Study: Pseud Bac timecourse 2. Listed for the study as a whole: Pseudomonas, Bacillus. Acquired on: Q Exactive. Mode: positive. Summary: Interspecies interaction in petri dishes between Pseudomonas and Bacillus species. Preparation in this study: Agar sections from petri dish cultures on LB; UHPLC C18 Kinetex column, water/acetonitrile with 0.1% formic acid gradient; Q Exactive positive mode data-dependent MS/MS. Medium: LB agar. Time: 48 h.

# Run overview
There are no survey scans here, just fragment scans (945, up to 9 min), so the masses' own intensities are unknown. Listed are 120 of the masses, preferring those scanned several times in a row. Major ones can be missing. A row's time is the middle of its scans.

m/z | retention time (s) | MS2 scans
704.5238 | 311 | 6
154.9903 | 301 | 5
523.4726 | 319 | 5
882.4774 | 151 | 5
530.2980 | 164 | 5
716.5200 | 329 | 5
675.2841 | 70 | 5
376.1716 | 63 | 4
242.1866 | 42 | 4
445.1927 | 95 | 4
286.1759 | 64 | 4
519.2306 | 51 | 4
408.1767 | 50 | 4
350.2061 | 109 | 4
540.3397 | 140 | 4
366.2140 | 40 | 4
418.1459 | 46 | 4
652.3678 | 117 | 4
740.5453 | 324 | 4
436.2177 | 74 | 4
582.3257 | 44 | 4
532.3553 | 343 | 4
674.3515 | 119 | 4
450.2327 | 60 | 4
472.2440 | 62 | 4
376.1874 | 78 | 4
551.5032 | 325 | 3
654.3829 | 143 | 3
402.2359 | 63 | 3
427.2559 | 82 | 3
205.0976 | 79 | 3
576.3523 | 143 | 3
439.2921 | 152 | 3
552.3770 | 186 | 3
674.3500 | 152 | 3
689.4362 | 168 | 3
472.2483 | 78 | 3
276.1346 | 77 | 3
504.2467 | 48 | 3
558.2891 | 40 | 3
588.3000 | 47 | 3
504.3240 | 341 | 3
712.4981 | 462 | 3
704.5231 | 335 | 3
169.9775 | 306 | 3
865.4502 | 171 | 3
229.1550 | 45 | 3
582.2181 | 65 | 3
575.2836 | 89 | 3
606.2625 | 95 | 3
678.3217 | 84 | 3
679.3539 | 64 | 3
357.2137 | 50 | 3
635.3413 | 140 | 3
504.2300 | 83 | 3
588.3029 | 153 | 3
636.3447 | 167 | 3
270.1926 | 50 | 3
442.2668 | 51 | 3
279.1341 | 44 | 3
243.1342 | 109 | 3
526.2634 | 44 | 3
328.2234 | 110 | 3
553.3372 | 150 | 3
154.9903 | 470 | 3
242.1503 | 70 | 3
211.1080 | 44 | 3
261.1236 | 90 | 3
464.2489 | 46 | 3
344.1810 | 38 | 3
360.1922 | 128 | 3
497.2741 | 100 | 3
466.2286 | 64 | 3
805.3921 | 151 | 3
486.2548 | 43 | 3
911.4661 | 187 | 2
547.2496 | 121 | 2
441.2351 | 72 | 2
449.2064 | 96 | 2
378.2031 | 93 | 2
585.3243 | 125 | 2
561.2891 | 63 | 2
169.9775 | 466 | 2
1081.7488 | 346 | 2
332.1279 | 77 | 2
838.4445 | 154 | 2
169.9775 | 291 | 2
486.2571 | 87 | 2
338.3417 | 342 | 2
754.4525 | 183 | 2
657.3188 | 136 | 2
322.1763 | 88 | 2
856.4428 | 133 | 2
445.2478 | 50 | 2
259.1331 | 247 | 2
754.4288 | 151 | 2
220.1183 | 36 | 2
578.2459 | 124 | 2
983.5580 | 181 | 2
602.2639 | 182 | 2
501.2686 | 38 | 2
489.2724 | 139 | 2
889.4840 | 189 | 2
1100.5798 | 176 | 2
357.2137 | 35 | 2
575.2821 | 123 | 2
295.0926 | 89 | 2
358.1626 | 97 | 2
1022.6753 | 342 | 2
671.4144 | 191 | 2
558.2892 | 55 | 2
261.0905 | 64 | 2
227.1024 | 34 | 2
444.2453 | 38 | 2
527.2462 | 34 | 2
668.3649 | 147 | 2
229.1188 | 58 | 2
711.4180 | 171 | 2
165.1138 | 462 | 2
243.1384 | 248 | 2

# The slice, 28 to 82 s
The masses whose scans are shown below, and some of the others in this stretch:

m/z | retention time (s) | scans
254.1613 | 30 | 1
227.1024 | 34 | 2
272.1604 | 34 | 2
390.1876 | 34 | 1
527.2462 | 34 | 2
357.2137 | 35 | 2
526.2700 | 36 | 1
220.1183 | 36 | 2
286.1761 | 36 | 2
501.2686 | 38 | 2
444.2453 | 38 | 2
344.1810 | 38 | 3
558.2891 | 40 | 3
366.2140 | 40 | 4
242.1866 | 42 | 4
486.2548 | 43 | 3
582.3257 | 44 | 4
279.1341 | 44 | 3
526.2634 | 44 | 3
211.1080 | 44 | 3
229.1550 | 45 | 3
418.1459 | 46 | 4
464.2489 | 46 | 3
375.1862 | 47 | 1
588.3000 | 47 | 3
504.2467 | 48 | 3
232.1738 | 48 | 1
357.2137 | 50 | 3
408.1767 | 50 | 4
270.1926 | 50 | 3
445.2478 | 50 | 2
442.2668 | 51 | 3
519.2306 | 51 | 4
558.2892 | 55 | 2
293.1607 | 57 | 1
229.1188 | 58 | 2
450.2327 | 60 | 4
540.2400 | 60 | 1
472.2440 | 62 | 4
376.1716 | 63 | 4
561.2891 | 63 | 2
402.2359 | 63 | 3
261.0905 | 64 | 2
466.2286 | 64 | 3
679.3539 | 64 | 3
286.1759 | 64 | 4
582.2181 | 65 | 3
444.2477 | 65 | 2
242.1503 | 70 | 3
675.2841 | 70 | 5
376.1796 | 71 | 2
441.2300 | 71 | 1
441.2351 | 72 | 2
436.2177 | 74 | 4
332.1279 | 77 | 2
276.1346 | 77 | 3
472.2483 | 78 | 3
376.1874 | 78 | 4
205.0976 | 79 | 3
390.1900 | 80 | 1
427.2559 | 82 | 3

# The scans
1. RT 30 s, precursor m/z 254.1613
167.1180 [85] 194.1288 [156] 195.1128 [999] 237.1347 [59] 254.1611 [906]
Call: [M+H]+ of C11H19N5O2; a weak lead is Verpacamide A, NC(N)=NCCCC1NC(=O)C2CCCN2C1=O or something close to it.
Peaks: 254.1611: precursor | 237.1347: C11H17N4O2+ | 195.1128: C10H15N2O2+ | 194.1288: C10H16N3O+ | 167.1180: C9H15N2O+

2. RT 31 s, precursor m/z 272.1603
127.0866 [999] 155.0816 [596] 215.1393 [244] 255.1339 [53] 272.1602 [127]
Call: Likely Gly-Pro-Val, CC(C)C(NC(=O)C1CCCN1C(=O)CN)C(=O)O or a close isomer (C12H21N3O4, [M+H]+).
Peaks: 272.1602: precursor | 255.1339: C12H19N2O4+ | 215.1393: C10H19N2O3+ | 155.0816: C7H11N2O2+ | 127.0866: C6H11N2O+

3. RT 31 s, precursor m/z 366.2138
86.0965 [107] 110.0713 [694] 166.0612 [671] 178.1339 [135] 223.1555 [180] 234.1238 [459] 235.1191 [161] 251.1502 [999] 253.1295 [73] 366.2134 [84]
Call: [M+H]+ of C17H27N5O4; a weak lead is CC(C)CC(N)C(=O)NC(Cc1cnc[nH]1)C(=O)N1CCCC1C(=O)O or something close to it.
Structure candidates for C17H27N5O4 [M+H]+, most likely first: CC(C)CC(N)C(=O)NC(Cc1cnc[nH]1)C(=O)N1CCCC1C(=O)O: 39% | CCC(C)C(N)C(=O)NC(Cc1cnc[nH]1)C(=O)N1CCCC1C(=O)O: 17% | none of these: 44%
Peaks: 366.2134: precursor | 253.1295: C11H17N4O3+ | 251.1502: C12H19N4O2+ | 235.1191: C11H15N4O2+ | 234.1238: C12H16N3O2+ | 223.1555: C11H19N4O+ | 178.1339: C10H16N3+ | 166.0612: C7H8N3O2+ | 110.0713: C5H8N3+ | 86.0965: C5H12N+

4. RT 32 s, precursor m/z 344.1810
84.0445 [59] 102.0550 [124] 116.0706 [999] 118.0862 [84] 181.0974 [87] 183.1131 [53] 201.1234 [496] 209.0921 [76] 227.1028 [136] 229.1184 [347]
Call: [M+H]+ of C15H25N3O6; a weak lead is Val-Glu-Pro, CC(C)C(N)C(=O)NC(CCC(=O)O)C(=O)N1CCCC1C(=O)O or something close to it.
Peaks: 229.1184: C10H17N2O4+ | 227.1028: C10H15N2O4+ | 209.0921: C10H13N2O3+ | 201.1234: C9H17N2O3+ | 183.1131: C9H15N2O2+ | 181.0974: C9H13N2O2+ | 118.0862: C5H12NO2+ | 116.0706: C5H10NO2+ | 102.0550: C4H8NO2+ | 84.0445: C4H6NO+

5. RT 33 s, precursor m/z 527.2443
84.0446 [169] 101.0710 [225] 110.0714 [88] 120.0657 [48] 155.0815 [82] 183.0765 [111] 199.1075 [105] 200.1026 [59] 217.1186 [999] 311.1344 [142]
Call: Ion C22H35N6O9+, likely [M+H]+ of C22H34N6O9; structure open. A better scan would help confirm this.
Structure candidates for C22H34N6O9 [M+H]+, most likely first: CC(NC(=O)C1CCC(=O)N1)C(=O)NC(CCC(N)=O)C(=O)N1CCCC1C(=O)NC(C(=O)O)C(C)O (in silico): 14% | none of these: 86%
Peaks: 217.1186: C9H17N2O4+ | 200.1026: C8H14N3O3+ | 199.1075: C9H15N2O3+ | 183.0765: C8H11N2O3+ | 155.0815: C7H11N2O2+ | 120.0657: C4H10NO3+ | 110.0714: C5H8N3+ | 101.0710: C4H9N2O+ | 84.0446: C4H6NO+

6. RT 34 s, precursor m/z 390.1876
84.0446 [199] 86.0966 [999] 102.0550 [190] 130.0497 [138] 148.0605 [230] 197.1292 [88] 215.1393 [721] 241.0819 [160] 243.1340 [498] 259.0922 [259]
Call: [M+H]+ of C16H27N3O8; a weak lead is Leu-Glu-Glu, CC(C)CC(N)C(=O)NC(CCC(=O)O)C(=O)NC(CCC(=O)O)C(=O)O or something close to it.
Structure candidates for C16H27N3O8 [M+H]+, most likely first: Leu-Glu-Glu, CC(C)CC(N)C(=O)NC(CCC(=O)O)C(=O)NC(CCC(=O)O)C(=O)O: 40% | Ile-Glu-Glu, CCC(C)C(N)C(=O)NC(CCC(=O)O)C(=O)NC(CCC(=O)O)C(=O)O: 6% | none of these: 54%
Peaks: 259.0922: C10H15N2O6+ | 243.1340: C11H19N2O4+ | 241.0819: C10H13N2O5+ | 215.1393: C10H19N2O3+ | 197.1292: C10H17N2O2+ | 148.0605: C5H10NO4+ | 130.0497: C5H8NO3+ | 102.0550: C4H8NO2+ | 86.0966: C5H12N+ | 84.0446: C4H6NO+

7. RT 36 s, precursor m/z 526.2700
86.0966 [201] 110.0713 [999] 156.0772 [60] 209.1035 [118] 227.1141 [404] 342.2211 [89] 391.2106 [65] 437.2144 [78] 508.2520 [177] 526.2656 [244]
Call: By mass alone: 110.0713 C5H8N3+, 86.0966 C5H12N+. Possible markers: 110.0713 (histidine immonium), 86.0966 (leucine or isoleucine immonium).

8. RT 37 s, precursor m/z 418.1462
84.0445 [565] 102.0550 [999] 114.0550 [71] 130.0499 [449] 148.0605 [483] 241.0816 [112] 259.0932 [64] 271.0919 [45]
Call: Ion C16H24N3O10+, likely [M+H]+ of C16H23N3O10; structure open.
Peaks: 271.0919: C11H15N2O6+ | 259.0932: C10H15N2O6+ | 241.0816: C10H13N2O5+ | 148.0605: C5H10NO4+ | 130.0499: C5H8NO3+ | 114.0550: C5H8NO2+ | 102.0550: C4H8NO2+ | 84.0445: C4H6NO+

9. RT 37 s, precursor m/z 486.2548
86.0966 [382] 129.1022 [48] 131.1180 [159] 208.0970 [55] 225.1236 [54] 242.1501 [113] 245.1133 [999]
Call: Tentative composition C21H36N5O8+.
Peaks: 245.1133: C10H17N2O5+ | 242.1501: C11H20N3O3+ | 225.1236: C11H17N2O3+ | 208.0970: C11H14NO3+ | 131.1180: C6H15N2O+ | 129.1022: C6H13N2O+ | 86.0966: C5H12N+

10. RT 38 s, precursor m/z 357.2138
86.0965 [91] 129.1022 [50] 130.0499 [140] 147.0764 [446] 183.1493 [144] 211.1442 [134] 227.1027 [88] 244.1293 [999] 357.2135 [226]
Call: [M+H]+ of C16H28N4O5; a weak lead is Ile-Pro-Gln, CCC(C)C(N)C(=O)N1CCCC1C(=O)NC(CCC(N)=O)C(=O)O or something close to it.
Structure candidates for C16H28N4O5 [M+H]+, most likely first: Ile-Pro-Gln, CCC(C)C(N)C(=O)N1CCCC1C(=O)NC(CCC(N)=O)C(=O)O: 38% | Leu-Pro-Gln, CC(C)CC(N)C(=O)N1CCCC1C(=O)NC(CCC(N)=O)C(=O)O: 20% | none of these: 42%
Peaks: 357.2135: precursor | 244.1293: C10H18N3O4+ | 227.1027: C10H15N2O4+ | 211.1442: C11H19N2O2+ | 183.1493: C10H19N2O+ | 147.0764: C5H11N2O3+ | 130.0499: C5H8NO3+ | 129.1022: C6H13N2O+ | 86.0965: C5H12N+

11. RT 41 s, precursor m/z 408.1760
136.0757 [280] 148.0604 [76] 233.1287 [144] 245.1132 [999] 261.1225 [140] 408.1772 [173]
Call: Likely Tyr-Pro-Glu, NC(Cc1ccc(O)cc1)C(=O)N1CCCC1C(=O)NC(CCC(=O)O)C(=O)O or a close isomer (C19H25N3O7, [M+H]+).
Peaks: 408.1772: precursor | 261.1225: C14H17N2O3+ | 245.1132: C10H17N2O5+ | 233.1287: C13H17N2O2+ | 148.0604: C5H10NO4+ | 136.0757: C8H10NO+

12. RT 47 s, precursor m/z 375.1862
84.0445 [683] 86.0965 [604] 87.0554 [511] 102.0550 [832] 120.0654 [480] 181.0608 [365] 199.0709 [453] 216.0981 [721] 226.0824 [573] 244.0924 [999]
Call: [M+H]+ of C15H26N4O7; a weak lead is Asn-Glu-Ile, CCC(C)C(NC(=O)C(CCC(=O)O)NC(=O)C(N)CC(N)=O)C(=O)O or something close to it.
Structure candidates for C15H26N4O7 [M+H]+, most likely first: Asn-Glu-Ile, CCC(C)C(NC(=O)C(CCC(=O)O)NC(=O)C(N)CC(N)=O)C(=O)O: 7% | Asn-Glu-Leu, CC(C)CC(NC(=O)C(CCC(=O)O)NC(=O)C(N)CC(N)=O)C(=O)O: 6% | none of these: 87%
Peaks: 244.0924: C9H14N3O5+ | 226.0824: C9H12N3O4+ | 216.0981: C8H14N3O4+ | 199.0709: C8H11N2O4+ | 181.0608: C8H9N2O3+ | 120.0654: C4H10NO3+ | 102.0550: C4H8NO2+ | 87.0554: C3H7N2O+ | 86.0965: C5H12N+ | 84.0445: C4H6NO+

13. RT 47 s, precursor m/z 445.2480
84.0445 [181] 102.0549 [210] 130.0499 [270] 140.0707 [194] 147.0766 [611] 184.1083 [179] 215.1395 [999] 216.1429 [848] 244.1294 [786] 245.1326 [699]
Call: By mass alone: 147.0766 C5H11N2O3+, 140.0707 C7H10NO2+, 130.0499 C5H8NO3+, 102.0549 C4H8NO2+, 84.0445 C4H6NO+. Possible markers: 84.0445 (glutamate or glutamine fragment).

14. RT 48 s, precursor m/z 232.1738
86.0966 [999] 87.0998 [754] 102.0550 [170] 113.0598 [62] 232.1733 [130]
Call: By mass alone: 86.0966 C5H12N+. Possible markers: 86.0966 (leucine or isoleucine immonium).

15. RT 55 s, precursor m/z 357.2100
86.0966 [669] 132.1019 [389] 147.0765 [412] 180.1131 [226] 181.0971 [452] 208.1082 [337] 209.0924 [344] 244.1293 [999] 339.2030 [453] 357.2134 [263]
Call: By mass alone: 147.0765 C5H11N2O3+, 132.1019 C6H14NO2+, 86.0966 C5H12N+. Possible markers: 86.0966 (leucine or isoleucine immonium).

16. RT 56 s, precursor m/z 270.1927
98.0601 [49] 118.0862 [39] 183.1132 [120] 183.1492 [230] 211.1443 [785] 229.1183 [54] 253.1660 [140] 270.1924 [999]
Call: [M+H]+ of C12H23N5O2; a weak lead is cyclo(L-Leu-Arg), CC(C)CC1NC(=O)C(CCCNC(=N)N)NC1=O or something close to it. Class: Carboxylic acids and derivatives.
Structure candidates for C12H23N5O2 [M+H]+, most likely first: cyclo(L-Leu-Arg), CC(C)CC1NC(=O)C(CCCNC(=N)N)NC1=O: 42% | CCC(C)C1NC(=O)C(CCCNC(=N)N)NC1=O (in silico): 8% | none of these: 50%
Peaks: 270.1924: precursor | 253.1660: C12H21N4O2+ | 211.1443: C11H19N2O2+ | 183.1492: C10H19N2O+ | 183.1132: C9H15N2O2+ | 118.0862: C5H12NO2+ | 98.0601: C5H8NO+

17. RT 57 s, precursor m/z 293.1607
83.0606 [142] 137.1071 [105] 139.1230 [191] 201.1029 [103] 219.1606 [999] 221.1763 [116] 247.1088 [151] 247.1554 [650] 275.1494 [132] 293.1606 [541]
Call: Losses from the precursor: H2O to 275.1494, CH2O2 to 247.1554, C2H2O3 to 219.1606. Candidate ion formulas, none certain: C14H21N4O3+ 0.74. The first would be C14H20N4O3 as [M+H]+. Assuming C14H21N4O3+: assigned product ions: 275.1494 C14H19N4O2+, 247.1554 C13H19N4O+, 247.1088 C13H15N2O3+, 221.1763 C12H21N4+, 219.1606 C12H19N4+, 201.1029 C12H13N2O+, 139.1230 C8H15N2+, 137.1071 C8H13N2+, 83.0606 C4H7N2+.

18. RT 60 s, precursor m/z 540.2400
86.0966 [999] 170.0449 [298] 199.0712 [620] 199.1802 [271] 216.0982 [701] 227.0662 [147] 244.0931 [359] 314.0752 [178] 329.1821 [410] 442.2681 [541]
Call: Ion C20H39N5O10P+, likely [M+H]+ of C20H38N5O10P; structure open.
Peaks: 442.2681: C20H36N5O6+ | 314.0752: C8H17N3O8P+ | 244.0931: C9H14N3O5+ | 227.0662: C9H11N2O5+ | 216.0982: C8H14N3O4+ | 199.1802: C11H23N2O+ | 199.0712: C8H11N2O4+ | 86.0966: C5H12N+

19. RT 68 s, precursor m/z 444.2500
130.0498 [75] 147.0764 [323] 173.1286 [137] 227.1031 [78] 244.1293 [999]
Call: Candidate ion formulas, none certain: C24H34N3O5+ 0.81. The first would be C24H33N3O5 as [M+H]+. Assuming C24H34N3O5+: assigned product ions: 244.1293 C10H18N3O4+, 227.1031 C10H15N2O4+, 173.1286 C8H17N2O2+, 147.0764 C5H11N2O3+, 130.0498 C5H8NO3+.

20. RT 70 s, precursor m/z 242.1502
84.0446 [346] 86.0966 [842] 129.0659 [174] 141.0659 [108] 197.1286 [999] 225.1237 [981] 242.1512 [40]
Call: [M+H]+ of C11H19N3O3; a weak lead is CC(C)CC1NC(=O)C(CCC(N)=O)NC1=O or something close to it.
Peaks: 242.1512: precursor | 225.1237: C11H17N2O3+ | 197.1286: C10H17N2O2+ | 141.0659: C6H9N2O2+ | 129.0659: C5H9N2O2+ | 86.0966: C5H12N+ | 84.0446: C4H6NO+

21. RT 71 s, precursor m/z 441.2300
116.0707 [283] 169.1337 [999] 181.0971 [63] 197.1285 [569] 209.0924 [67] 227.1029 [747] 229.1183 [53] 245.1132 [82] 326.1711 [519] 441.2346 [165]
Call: By mass alone: 169.1337 C9H17N2O+, 116.0707 C5H10NO2+.

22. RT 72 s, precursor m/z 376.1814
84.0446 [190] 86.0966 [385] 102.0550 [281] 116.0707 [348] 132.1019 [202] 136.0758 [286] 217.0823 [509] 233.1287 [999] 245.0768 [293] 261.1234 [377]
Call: By mass alone: 136.0758 C8H10NO+, 132.1019 C6H14NO2+, 116.0707 C5H10NO2+, 102.0550 C4H8NO2+, 86.0966 C5H12N+, 84.0446 C4H6NO+. Possible markers: 136.0758 (tyrosine immonium), 86.0966 (leucine or isoleucine immonium), 84.0446 (glutamate or glutamine fragment).

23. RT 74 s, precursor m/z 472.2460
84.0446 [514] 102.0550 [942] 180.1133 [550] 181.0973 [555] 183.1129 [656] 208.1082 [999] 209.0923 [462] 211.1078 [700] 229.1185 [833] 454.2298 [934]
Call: By mass alone: 102.0550 C4H8NO2+, 84.0446 C4H6NO+. Possible markers: 84.0446 (glutamate or glutamine fragment).

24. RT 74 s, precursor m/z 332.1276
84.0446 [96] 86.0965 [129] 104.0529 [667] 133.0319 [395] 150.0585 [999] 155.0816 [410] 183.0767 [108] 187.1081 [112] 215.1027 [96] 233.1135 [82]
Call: [M+H-H2O]+ of C13H23N3O6S; a weak lead is Glu-Ala-Met, CSCCC(NC(=O)C(C)NC(=O)C(N)CCC(=O)O)C(=O)O or something close to it.
Structure candidates, most likely first: Glu-Ala-Met, CSCCC(NC(=O)C(C)NC(=O)C(N)CCC(=O)O)C(=O)O as [M+H-H2O]+: 29% | CSCCC(NC(=O)C(C)NC(=O)C1CCC(=O)N1)C(=O)O as [M+H]+ (in silico): 10% | none of these: 61%
Peaks: 233.1135: C9H17N2O5+ | 215.1027: C9H15N2O4+ | 187.1081: C8H15N2O3+ | 183.0767: C8H11N2O3+ | 155.0816: C7H11N2O2+ | 150.0585: C5H12NO2S+ | 133.0319: C5H9O2S+ | 104.0529: C4H10NS+ | 86.0965: C5H12N+ | 84.0446: C4H6NO+

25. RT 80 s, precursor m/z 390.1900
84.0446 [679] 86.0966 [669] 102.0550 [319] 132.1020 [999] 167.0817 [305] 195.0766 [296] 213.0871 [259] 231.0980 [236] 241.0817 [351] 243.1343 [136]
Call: [M+H]+ of C16H27N3O8; a weak lead is Glu-Glu-Leu, CC(C)CC(NC(=O)C(CCC(=O)O)NC(=O)C(N)CCC(=O)O)C(=O)O or something close to it.
Structure candidates for C16H27N3O8 [M+H]+, most likely first: Glu-Glu-Leu, CC(C)CC(NC(=O)C(CCC(=O)O)NC(=O)C(N)CCC(=O)O)C(=O)O: 34% | Glu-Glu-Ile, CCC(C)C(NC(=O)C(CCC(=O)O)NC(=O)C(N)CCC(=O)O)C(=O)O: 10% | none of these: 56%
Peaks: 243.1343: C11H19N2O4+ | 241.0817: C10H13N2O5+ | 231.0980: C9H15N2O5+ | 213.0871: C9H13N2O4+ | 195.0766: C9H11N2O3+ | 167.0817: C8H11N2O2+ | 132.1020: C6H14NO2+ | 102.0550: C4H8NO2+ | 86.0966: C5H12N+ | 84.0446: C4H6NO+

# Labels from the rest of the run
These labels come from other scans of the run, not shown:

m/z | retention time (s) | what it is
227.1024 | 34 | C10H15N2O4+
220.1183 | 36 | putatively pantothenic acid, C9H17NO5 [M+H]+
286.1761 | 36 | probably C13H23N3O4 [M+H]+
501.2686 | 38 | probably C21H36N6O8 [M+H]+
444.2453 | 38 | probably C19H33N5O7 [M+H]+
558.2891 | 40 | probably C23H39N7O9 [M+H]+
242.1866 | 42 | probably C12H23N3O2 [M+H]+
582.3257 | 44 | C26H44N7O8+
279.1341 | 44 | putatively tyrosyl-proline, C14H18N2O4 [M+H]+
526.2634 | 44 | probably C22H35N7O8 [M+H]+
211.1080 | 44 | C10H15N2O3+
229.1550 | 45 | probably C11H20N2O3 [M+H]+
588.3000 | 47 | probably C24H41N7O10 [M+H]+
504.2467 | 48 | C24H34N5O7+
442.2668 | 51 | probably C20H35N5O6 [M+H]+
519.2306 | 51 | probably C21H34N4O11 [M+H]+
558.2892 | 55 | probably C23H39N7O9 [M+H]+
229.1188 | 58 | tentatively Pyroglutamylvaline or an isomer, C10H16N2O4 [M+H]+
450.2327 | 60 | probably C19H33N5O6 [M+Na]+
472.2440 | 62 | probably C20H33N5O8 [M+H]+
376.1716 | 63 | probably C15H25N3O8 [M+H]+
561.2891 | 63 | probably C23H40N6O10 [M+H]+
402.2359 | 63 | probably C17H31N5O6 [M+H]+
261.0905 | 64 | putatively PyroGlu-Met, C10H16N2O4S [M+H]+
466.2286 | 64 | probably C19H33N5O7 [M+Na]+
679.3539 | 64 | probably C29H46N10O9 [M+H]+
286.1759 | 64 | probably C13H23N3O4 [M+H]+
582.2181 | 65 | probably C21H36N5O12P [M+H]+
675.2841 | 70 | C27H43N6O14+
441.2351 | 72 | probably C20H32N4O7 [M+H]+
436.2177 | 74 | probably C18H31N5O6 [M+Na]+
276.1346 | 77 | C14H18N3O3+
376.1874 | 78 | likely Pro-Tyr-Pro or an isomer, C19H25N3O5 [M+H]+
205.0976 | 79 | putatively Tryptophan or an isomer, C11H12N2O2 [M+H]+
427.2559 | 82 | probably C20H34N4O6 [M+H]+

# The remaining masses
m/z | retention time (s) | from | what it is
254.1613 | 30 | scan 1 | tentatively Verpacamide A or an isomer, C11H19N5O2 [M+H]+
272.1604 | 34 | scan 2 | likely Gly-Pro-Val or an isomer, C12H21N3O4 [M+H]+
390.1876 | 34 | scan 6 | tentatively Leu-Glu-Glu or an isomer, C16H27N3O8 [M+H]+
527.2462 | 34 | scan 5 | probably C22H34N6O9 [M+H]+
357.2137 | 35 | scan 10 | tentatively Ile-Pro-Gln or an isomer, C16H28N4O5 [M+H]+
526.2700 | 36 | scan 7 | unknown
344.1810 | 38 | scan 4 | tentatively Val-Glu-Pro or an isomer, C15H25N3O6 [M+H]+
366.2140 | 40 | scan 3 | tentatively CC(C)CC(N)C(=O)NC(Cc1cnc[nH]1)C(=O)N1CCCC1C(=O)O or an isomer, C17H27N5O4 [M+H]+
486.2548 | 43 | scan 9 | tentatively C21H36N5O8+
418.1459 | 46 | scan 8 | probably C16H23N3O10 [M+H]+
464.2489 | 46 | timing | probably [M+Na]+ of the molecule that gives 442.2668 (C20H35N5O6)
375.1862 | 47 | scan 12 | tentatively Asn-Glu-Ile or an isomer, C15H26N4O7 [M+H]+
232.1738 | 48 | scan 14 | unknown
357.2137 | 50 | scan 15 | unknown
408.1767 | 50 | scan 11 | likely Tyr-Pro-Glu or an isomer, C19H25N3O7 [M+H]+
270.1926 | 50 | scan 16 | tentatively cyclo(L-Leu-Arg) or an isomer, C12H23N5O2 [M+H]+
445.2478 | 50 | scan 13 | unknown
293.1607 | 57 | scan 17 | unknown
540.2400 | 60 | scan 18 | probably C20H38N5O10P [M+H]+
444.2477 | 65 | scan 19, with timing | probably [M+H]+ of the molecule that gives 466.2286 (C19H33N5O7)
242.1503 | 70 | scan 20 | tentatively CC(C)CC1NC(=O)C(CCC(N)=O)NC1=O or an isomer, C11H19N3O3 [M+H]+
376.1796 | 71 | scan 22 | unknown
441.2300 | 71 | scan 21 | unknown
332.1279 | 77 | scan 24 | tentatively Glu-Ala-Met or an isomer, C13H23N3O6S [M+H-H2O]+
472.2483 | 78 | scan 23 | unknown
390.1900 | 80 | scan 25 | tentatively Glu-Glu-Leu or an isomer, C16H27N3O8 [M+H]+

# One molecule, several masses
- At 51 s, 2 masses probably come from one molecule, C20H35N5O6: 442.2668 [M+H]+ and 464.2489 [M+Na]+.
- At 64 s, 2 masses probably come from one molecule, C19H33N5O7: 466.2286 [M+Na]+ and 444.2477 [M+H]+.